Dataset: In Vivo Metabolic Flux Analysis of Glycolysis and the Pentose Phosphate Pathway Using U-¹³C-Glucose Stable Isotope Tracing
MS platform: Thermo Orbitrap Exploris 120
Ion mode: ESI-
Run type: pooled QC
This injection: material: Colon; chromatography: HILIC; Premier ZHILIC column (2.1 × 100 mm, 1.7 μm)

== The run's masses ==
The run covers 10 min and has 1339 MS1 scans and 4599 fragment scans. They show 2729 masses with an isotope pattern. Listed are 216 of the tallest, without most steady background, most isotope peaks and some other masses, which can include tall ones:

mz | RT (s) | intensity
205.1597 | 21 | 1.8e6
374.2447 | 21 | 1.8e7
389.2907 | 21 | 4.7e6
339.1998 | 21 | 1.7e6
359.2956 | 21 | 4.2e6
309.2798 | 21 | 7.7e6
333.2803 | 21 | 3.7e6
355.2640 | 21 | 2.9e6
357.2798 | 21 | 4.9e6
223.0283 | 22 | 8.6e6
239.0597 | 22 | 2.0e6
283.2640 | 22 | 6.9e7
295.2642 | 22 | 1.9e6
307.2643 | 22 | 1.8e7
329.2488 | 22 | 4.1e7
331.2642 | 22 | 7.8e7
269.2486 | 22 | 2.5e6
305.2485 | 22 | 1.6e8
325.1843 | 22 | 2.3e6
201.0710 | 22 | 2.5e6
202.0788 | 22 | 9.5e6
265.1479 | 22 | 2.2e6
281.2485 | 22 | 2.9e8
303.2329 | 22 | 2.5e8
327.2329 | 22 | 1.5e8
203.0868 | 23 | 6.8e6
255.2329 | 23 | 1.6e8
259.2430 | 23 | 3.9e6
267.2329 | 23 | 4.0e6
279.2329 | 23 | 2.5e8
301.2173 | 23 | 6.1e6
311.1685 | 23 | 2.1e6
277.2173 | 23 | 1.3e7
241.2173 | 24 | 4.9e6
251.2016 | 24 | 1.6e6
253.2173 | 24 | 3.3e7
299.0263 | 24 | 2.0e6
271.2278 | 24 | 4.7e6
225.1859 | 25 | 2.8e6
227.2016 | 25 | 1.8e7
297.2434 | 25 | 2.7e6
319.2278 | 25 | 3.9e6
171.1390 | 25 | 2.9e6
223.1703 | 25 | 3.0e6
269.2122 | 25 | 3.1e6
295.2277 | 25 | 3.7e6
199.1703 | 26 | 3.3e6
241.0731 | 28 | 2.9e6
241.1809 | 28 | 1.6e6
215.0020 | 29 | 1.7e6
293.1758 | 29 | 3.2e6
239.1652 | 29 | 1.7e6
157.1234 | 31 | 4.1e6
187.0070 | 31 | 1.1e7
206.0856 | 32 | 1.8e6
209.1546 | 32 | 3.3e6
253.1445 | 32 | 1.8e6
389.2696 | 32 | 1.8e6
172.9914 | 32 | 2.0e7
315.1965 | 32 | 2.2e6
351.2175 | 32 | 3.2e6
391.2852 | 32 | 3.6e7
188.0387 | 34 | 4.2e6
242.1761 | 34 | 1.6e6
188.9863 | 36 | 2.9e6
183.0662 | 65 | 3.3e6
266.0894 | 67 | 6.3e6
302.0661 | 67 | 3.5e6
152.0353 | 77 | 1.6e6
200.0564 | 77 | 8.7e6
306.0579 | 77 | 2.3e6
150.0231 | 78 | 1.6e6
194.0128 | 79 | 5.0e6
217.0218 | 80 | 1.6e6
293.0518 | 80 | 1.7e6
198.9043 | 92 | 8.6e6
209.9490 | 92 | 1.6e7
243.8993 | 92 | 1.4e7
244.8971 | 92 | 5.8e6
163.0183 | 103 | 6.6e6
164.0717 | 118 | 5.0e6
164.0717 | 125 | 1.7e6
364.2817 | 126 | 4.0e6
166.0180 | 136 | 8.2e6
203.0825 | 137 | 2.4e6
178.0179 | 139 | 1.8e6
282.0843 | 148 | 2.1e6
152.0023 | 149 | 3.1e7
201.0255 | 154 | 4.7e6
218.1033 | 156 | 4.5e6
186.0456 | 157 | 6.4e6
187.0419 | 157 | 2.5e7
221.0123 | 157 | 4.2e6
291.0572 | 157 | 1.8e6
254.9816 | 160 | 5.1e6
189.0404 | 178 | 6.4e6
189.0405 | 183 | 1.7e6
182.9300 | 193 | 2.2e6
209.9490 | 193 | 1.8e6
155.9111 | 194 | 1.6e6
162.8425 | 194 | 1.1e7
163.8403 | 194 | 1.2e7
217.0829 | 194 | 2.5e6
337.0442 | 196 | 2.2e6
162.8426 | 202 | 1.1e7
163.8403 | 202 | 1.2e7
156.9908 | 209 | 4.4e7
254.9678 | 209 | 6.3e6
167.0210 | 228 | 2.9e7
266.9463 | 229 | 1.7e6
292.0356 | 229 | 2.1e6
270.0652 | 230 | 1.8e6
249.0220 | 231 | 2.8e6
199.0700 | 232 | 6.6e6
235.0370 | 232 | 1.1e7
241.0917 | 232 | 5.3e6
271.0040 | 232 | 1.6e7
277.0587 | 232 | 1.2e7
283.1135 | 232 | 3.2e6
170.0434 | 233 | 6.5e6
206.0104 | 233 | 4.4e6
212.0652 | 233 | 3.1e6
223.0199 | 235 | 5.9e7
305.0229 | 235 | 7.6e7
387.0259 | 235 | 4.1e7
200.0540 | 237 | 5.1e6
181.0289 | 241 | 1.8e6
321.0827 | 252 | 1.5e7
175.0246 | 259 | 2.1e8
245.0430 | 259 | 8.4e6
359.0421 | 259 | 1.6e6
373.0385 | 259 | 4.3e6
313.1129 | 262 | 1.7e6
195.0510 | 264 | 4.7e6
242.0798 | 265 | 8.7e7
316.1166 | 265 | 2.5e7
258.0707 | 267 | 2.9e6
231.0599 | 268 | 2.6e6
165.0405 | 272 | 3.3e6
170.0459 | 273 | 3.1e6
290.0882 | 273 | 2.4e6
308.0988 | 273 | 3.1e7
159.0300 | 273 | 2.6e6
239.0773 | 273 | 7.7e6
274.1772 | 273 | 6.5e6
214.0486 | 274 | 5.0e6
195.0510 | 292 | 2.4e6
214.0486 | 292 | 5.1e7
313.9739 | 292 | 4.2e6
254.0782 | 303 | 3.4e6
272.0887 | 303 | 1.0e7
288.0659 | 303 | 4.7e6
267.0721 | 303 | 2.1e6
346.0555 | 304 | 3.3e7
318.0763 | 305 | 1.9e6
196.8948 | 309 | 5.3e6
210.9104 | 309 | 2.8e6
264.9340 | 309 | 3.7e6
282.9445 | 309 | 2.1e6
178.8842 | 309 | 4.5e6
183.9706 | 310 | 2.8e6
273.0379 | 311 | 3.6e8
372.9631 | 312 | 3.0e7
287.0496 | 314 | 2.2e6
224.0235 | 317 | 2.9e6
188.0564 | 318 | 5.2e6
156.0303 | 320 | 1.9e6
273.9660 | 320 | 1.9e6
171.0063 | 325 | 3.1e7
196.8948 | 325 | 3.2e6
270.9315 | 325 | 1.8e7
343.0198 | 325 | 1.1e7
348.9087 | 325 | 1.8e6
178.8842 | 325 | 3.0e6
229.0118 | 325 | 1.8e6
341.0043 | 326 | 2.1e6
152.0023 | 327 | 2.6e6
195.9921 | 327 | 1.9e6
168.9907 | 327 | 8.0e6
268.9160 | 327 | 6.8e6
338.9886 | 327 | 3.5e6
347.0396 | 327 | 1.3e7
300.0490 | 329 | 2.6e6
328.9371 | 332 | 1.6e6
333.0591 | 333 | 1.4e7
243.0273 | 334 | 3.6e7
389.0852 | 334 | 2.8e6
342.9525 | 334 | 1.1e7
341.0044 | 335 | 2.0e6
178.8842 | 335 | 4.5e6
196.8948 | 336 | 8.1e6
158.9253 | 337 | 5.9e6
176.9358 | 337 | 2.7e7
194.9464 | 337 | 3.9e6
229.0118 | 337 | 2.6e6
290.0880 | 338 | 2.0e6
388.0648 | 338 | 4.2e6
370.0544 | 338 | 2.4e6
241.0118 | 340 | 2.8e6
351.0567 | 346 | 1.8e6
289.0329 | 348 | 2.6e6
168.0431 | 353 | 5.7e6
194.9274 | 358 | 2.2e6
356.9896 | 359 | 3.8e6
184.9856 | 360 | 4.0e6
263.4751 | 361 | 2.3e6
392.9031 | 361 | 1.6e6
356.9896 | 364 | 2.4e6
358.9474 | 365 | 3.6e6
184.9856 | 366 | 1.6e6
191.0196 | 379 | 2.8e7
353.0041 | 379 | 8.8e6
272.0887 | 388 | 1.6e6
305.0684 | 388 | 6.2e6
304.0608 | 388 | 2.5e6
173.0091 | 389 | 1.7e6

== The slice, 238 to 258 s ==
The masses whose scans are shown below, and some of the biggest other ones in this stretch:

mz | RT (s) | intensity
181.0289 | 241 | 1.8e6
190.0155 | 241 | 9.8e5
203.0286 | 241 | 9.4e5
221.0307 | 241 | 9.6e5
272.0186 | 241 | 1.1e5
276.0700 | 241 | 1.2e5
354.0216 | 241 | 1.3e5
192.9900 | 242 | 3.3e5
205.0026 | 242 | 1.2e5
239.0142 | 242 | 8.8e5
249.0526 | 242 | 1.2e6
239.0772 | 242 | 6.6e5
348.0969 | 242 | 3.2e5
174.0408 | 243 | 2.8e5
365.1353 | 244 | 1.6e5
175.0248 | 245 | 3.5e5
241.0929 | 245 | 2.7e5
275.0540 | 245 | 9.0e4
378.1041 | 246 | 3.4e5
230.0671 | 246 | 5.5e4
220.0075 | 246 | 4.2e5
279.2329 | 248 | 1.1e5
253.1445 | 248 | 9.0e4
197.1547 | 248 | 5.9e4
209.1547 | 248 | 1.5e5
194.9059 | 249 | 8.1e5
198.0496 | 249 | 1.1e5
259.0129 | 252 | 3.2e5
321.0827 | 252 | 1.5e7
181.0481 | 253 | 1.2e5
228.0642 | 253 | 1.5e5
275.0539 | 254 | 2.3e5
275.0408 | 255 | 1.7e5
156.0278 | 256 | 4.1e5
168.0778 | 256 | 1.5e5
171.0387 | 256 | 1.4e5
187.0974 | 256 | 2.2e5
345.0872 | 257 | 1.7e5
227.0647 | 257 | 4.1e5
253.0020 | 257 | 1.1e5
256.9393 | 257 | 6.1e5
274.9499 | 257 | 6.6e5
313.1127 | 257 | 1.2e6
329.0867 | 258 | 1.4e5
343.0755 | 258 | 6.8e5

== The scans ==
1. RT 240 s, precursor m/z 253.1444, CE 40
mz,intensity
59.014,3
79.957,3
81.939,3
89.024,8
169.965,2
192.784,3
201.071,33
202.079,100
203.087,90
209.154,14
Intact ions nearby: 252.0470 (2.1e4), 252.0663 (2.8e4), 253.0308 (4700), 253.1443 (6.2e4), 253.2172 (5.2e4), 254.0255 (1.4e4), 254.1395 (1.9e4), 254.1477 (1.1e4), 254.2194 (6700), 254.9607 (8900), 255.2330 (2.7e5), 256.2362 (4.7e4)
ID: Losses from the precursor: CO2 to 209.154. Small ions: 89.024 C3H5O3-.

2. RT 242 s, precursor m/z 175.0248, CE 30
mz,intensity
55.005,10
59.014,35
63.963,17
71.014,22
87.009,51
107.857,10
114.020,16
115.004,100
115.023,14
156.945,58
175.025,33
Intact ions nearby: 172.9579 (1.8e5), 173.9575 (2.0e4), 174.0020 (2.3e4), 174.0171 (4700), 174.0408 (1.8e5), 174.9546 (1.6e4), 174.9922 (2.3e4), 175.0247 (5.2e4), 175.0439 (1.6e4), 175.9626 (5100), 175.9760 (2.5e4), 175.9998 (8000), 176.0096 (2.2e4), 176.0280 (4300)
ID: The ion is C6H7O6-. Class: Dihydrofurans.
Peaks:
- 59.014 = C2H3O2- (loss of C4H4O4)
- 71.014 = C3H3O2- (loss of C3H4O4)
- 87.009 = C3H3O3- (loss of C3H4O3)
- 115.004 = C4H3O4- (loss of C2H4O2)
- 175.025 = precursor

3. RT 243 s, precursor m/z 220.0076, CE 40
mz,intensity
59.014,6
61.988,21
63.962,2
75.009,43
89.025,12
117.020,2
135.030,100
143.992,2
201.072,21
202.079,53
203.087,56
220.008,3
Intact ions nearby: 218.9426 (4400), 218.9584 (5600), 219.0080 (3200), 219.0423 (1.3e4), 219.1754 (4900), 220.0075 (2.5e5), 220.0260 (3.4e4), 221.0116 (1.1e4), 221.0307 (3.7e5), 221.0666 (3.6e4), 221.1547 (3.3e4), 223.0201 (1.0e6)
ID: No annotation.

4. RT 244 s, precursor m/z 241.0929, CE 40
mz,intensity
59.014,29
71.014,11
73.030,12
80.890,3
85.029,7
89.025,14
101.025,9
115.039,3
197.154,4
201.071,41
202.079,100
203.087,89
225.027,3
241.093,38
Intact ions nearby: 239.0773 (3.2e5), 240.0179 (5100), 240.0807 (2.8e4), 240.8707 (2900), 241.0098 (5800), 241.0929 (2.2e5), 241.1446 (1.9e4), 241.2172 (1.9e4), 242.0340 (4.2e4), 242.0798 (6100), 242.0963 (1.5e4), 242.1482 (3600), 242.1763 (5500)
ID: Ion formula probably C8H17O8-. Some main peaks are unassigned, so the spectrum may be mixed.

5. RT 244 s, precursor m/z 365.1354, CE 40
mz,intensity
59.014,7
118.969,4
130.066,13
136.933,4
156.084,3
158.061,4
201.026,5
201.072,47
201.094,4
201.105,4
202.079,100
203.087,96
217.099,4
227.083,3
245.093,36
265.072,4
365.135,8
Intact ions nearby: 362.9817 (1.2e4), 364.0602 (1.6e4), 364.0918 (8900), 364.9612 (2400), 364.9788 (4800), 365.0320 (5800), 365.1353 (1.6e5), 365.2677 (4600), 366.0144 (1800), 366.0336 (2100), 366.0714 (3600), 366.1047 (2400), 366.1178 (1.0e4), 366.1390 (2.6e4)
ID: Ion formula probably C17H21N2O7-.
Peaks:
- 59.014 = C2H3O2-
- 130.066 = C9H8N-
- 158.061 = C10H8NO-
- 217.099 = C12H13N2O2- (loss of C5H8O5)
- 245.093 = C13H13N2O3- (loss of C4H8O4)
- 365.135 = precursor

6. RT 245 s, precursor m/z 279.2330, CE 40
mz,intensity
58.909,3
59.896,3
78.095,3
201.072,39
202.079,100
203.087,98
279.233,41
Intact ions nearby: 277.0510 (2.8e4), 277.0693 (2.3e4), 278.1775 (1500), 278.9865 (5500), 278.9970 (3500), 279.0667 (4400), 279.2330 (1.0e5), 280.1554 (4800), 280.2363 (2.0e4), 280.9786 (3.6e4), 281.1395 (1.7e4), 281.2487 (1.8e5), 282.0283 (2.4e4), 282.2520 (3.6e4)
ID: Ion formula probably C18H31O2-. Some main peaks are unassigned, so the spectrum may be mixed.

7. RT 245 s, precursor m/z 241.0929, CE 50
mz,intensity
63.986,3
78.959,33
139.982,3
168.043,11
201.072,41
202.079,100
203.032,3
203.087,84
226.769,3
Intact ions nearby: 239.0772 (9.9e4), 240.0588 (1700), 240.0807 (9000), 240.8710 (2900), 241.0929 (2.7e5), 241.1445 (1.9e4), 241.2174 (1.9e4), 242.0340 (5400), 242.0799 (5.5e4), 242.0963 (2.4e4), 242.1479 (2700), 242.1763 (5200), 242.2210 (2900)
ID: Ion formula probably C8H17O8-. Some main peaks are unassigned, so the spectrum may be mixed.

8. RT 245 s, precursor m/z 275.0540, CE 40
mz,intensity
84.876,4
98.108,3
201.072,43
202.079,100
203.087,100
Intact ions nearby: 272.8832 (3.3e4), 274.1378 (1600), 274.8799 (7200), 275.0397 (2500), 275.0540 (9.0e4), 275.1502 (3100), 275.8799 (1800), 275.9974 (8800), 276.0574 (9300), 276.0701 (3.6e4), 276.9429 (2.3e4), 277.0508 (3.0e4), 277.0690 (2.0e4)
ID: Ion formula probably C8H16ClO8-. This ion alone may not settle the call. Some main peaks are unassigned, so the spectrum may be mixed.

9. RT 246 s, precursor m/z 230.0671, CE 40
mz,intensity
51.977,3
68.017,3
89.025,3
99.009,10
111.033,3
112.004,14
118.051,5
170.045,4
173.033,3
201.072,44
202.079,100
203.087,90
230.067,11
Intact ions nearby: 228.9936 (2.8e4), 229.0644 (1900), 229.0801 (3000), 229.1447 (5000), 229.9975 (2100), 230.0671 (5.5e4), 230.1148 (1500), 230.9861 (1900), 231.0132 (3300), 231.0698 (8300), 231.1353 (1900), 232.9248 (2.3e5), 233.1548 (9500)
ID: Ion formula probably C9H12NO6-. This ion alone may not settle the call. Some main peaks are unassigned, so the spectrum may be mixed.

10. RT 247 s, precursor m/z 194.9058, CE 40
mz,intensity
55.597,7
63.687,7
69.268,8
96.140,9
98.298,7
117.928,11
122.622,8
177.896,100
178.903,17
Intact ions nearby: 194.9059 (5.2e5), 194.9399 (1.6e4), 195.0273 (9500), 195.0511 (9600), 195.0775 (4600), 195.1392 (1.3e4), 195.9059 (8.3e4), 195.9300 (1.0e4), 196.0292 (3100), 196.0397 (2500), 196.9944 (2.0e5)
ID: Reads as inorganic or metal-containing ion.

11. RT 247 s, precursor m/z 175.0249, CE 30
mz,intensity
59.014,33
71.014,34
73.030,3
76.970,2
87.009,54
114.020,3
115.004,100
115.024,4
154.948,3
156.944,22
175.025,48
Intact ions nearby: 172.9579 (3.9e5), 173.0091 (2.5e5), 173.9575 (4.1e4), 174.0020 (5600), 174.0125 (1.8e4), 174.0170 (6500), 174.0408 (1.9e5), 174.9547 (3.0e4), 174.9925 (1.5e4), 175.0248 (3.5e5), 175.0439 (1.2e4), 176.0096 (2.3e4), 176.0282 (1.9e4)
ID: [M-H]- of Ascorbic acid (C6H8O6); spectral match. O=C1OC(C(O)CO)C(O)=C1O Alternative with the same formula: OCC(O)c1oc(O)c(O)c1O.
Peaks:
- 59.014 = C2H3O2- (loss of C4H4O4)
- 71.014 = C3H3O2- (loss of C3H4O4)
- 73.030 = C3H5O2- (loss of C3H2O4)
- 87.009 = C3H3O3- (loss of C3H4O3)
- 115.004 = C4H3O4- (loss of C2H4O2)
- 175.025 = precursor

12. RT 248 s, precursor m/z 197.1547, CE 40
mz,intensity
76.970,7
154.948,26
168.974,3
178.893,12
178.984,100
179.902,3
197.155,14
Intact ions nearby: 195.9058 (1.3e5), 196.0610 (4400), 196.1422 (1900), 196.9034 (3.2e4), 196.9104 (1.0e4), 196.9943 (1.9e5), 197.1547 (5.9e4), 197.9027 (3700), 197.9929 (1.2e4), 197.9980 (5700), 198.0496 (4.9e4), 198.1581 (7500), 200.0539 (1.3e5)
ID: Ion formula probably C12H21O2-. Some main peaks are unassigned, so the spectrum may be mixed. The spectrum may be mixed.

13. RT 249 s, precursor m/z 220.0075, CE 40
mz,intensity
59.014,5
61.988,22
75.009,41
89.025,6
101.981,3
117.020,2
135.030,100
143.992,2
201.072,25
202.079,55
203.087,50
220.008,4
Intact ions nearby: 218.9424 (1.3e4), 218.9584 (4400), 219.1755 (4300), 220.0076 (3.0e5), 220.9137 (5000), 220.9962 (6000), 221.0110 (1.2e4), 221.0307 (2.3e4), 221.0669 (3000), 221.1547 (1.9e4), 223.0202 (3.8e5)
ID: No confident match or formula.

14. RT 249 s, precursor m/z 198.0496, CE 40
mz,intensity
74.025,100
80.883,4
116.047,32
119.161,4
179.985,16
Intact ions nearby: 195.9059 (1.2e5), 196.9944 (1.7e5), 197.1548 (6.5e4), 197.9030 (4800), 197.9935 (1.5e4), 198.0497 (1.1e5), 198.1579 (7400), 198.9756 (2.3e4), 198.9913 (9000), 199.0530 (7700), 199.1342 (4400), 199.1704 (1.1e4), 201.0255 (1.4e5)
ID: Ion C5H9N3NaO4-, likely [M-H+HCOONa]- of C4H9N3O2; structure open. This ion alone may not settle the call.
Peaks:
- 74.025 = C2H4NO2- (loss of C3H5N2NaO2)
- 116.047 = C3H6N3O2- (loss of C2H3NaO2)

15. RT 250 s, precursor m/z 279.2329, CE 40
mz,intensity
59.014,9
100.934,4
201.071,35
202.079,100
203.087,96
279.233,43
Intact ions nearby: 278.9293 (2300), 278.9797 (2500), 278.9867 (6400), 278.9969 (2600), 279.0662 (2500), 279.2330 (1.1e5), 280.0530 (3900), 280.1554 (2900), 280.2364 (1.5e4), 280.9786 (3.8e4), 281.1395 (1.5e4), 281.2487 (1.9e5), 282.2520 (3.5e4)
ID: Ion formula probably C18H31O2-. Some main peaks are unassigned, so the spectrum may be mixed.

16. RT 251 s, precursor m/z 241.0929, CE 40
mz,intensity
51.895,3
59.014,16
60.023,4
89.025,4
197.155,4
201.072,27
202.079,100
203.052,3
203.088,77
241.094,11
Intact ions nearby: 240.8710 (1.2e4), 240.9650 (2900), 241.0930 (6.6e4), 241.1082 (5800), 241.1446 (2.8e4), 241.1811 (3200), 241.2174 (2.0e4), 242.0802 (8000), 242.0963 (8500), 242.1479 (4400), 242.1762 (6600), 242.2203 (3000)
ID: Ion formula probably C8H17O8-. Some main peaks are unassigned, so the spectrum may be mixed. The spectrum may be mixed.

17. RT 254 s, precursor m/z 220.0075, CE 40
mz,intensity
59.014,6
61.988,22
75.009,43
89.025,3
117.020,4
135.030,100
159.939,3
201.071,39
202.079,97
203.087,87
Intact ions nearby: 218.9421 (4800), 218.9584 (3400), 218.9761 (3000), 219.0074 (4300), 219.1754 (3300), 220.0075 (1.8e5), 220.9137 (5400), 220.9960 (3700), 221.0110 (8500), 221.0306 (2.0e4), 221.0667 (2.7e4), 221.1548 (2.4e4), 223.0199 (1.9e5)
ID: Unassigned.

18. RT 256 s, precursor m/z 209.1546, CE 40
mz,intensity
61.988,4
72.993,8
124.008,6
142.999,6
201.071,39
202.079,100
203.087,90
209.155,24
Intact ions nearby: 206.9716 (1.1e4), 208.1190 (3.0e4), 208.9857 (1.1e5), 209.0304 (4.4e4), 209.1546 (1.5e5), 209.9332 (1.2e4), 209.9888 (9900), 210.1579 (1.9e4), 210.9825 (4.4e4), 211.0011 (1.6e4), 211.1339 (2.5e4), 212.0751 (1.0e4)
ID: No confident match or formula. The spectrum may be mixed.

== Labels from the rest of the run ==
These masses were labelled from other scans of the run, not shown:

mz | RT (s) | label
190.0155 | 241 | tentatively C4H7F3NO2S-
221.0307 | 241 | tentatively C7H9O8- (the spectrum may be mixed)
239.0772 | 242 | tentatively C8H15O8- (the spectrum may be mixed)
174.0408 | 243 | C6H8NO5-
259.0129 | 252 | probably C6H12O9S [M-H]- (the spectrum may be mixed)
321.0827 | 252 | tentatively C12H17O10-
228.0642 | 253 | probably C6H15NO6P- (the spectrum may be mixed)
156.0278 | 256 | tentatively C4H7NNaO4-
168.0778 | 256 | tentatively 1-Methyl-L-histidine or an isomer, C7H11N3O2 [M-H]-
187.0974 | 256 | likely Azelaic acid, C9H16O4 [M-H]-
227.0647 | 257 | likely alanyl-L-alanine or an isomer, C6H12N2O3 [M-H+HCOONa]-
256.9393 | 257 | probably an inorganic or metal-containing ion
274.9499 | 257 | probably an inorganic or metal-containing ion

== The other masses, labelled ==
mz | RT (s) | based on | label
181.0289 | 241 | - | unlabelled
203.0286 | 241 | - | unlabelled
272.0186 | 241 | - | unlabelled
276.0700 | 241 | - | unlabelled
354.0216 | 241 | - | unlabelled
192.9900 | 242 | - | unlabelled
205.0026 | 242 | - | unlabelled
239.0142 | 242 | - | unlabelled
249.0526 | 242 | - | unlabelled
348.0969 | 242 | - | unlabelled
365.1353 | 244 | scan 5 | tentatively C17H21N2O7-
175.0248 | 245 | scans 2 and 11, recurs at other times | putatively Ascorbic acid or an isomer, C6H8O6 [M-H]- (perhaps background, or a peak's tail)
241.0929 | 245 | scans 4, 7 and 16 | tentatively C8H17O8- (the spectrum may be mixed)
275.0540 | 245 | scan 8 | tentatively C8H16ClO8- (the spectrum may be mixed)
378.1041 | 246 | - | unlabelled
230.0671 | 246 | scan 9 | tentatively C9H12NO6- (the spectrum may be mixed)
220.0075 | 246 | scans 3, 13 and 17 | unlabelled
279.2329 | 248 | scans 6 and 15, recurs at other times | tentatively C18H31O2- (the spectrum may be mixed) (perhaps background, or a peak's tail)
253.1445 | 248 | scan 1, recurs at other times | unlabelled (perhaps background, or a peak's tail)
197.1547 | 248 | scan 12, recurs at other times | tentatively C12H21O2- (the spectrum may be mixed) (perhaps background, or a peak's tail)
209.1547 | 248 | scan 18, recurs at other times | unlabelled (perhaps background, or a peak's tail)
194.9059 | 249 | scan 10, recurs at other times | probably an inorganic or metal-containing ion (perhaps background, or a peak's tail)
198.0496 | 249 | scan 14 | probably C4H9N3O2 [M-H+HCOONa]-
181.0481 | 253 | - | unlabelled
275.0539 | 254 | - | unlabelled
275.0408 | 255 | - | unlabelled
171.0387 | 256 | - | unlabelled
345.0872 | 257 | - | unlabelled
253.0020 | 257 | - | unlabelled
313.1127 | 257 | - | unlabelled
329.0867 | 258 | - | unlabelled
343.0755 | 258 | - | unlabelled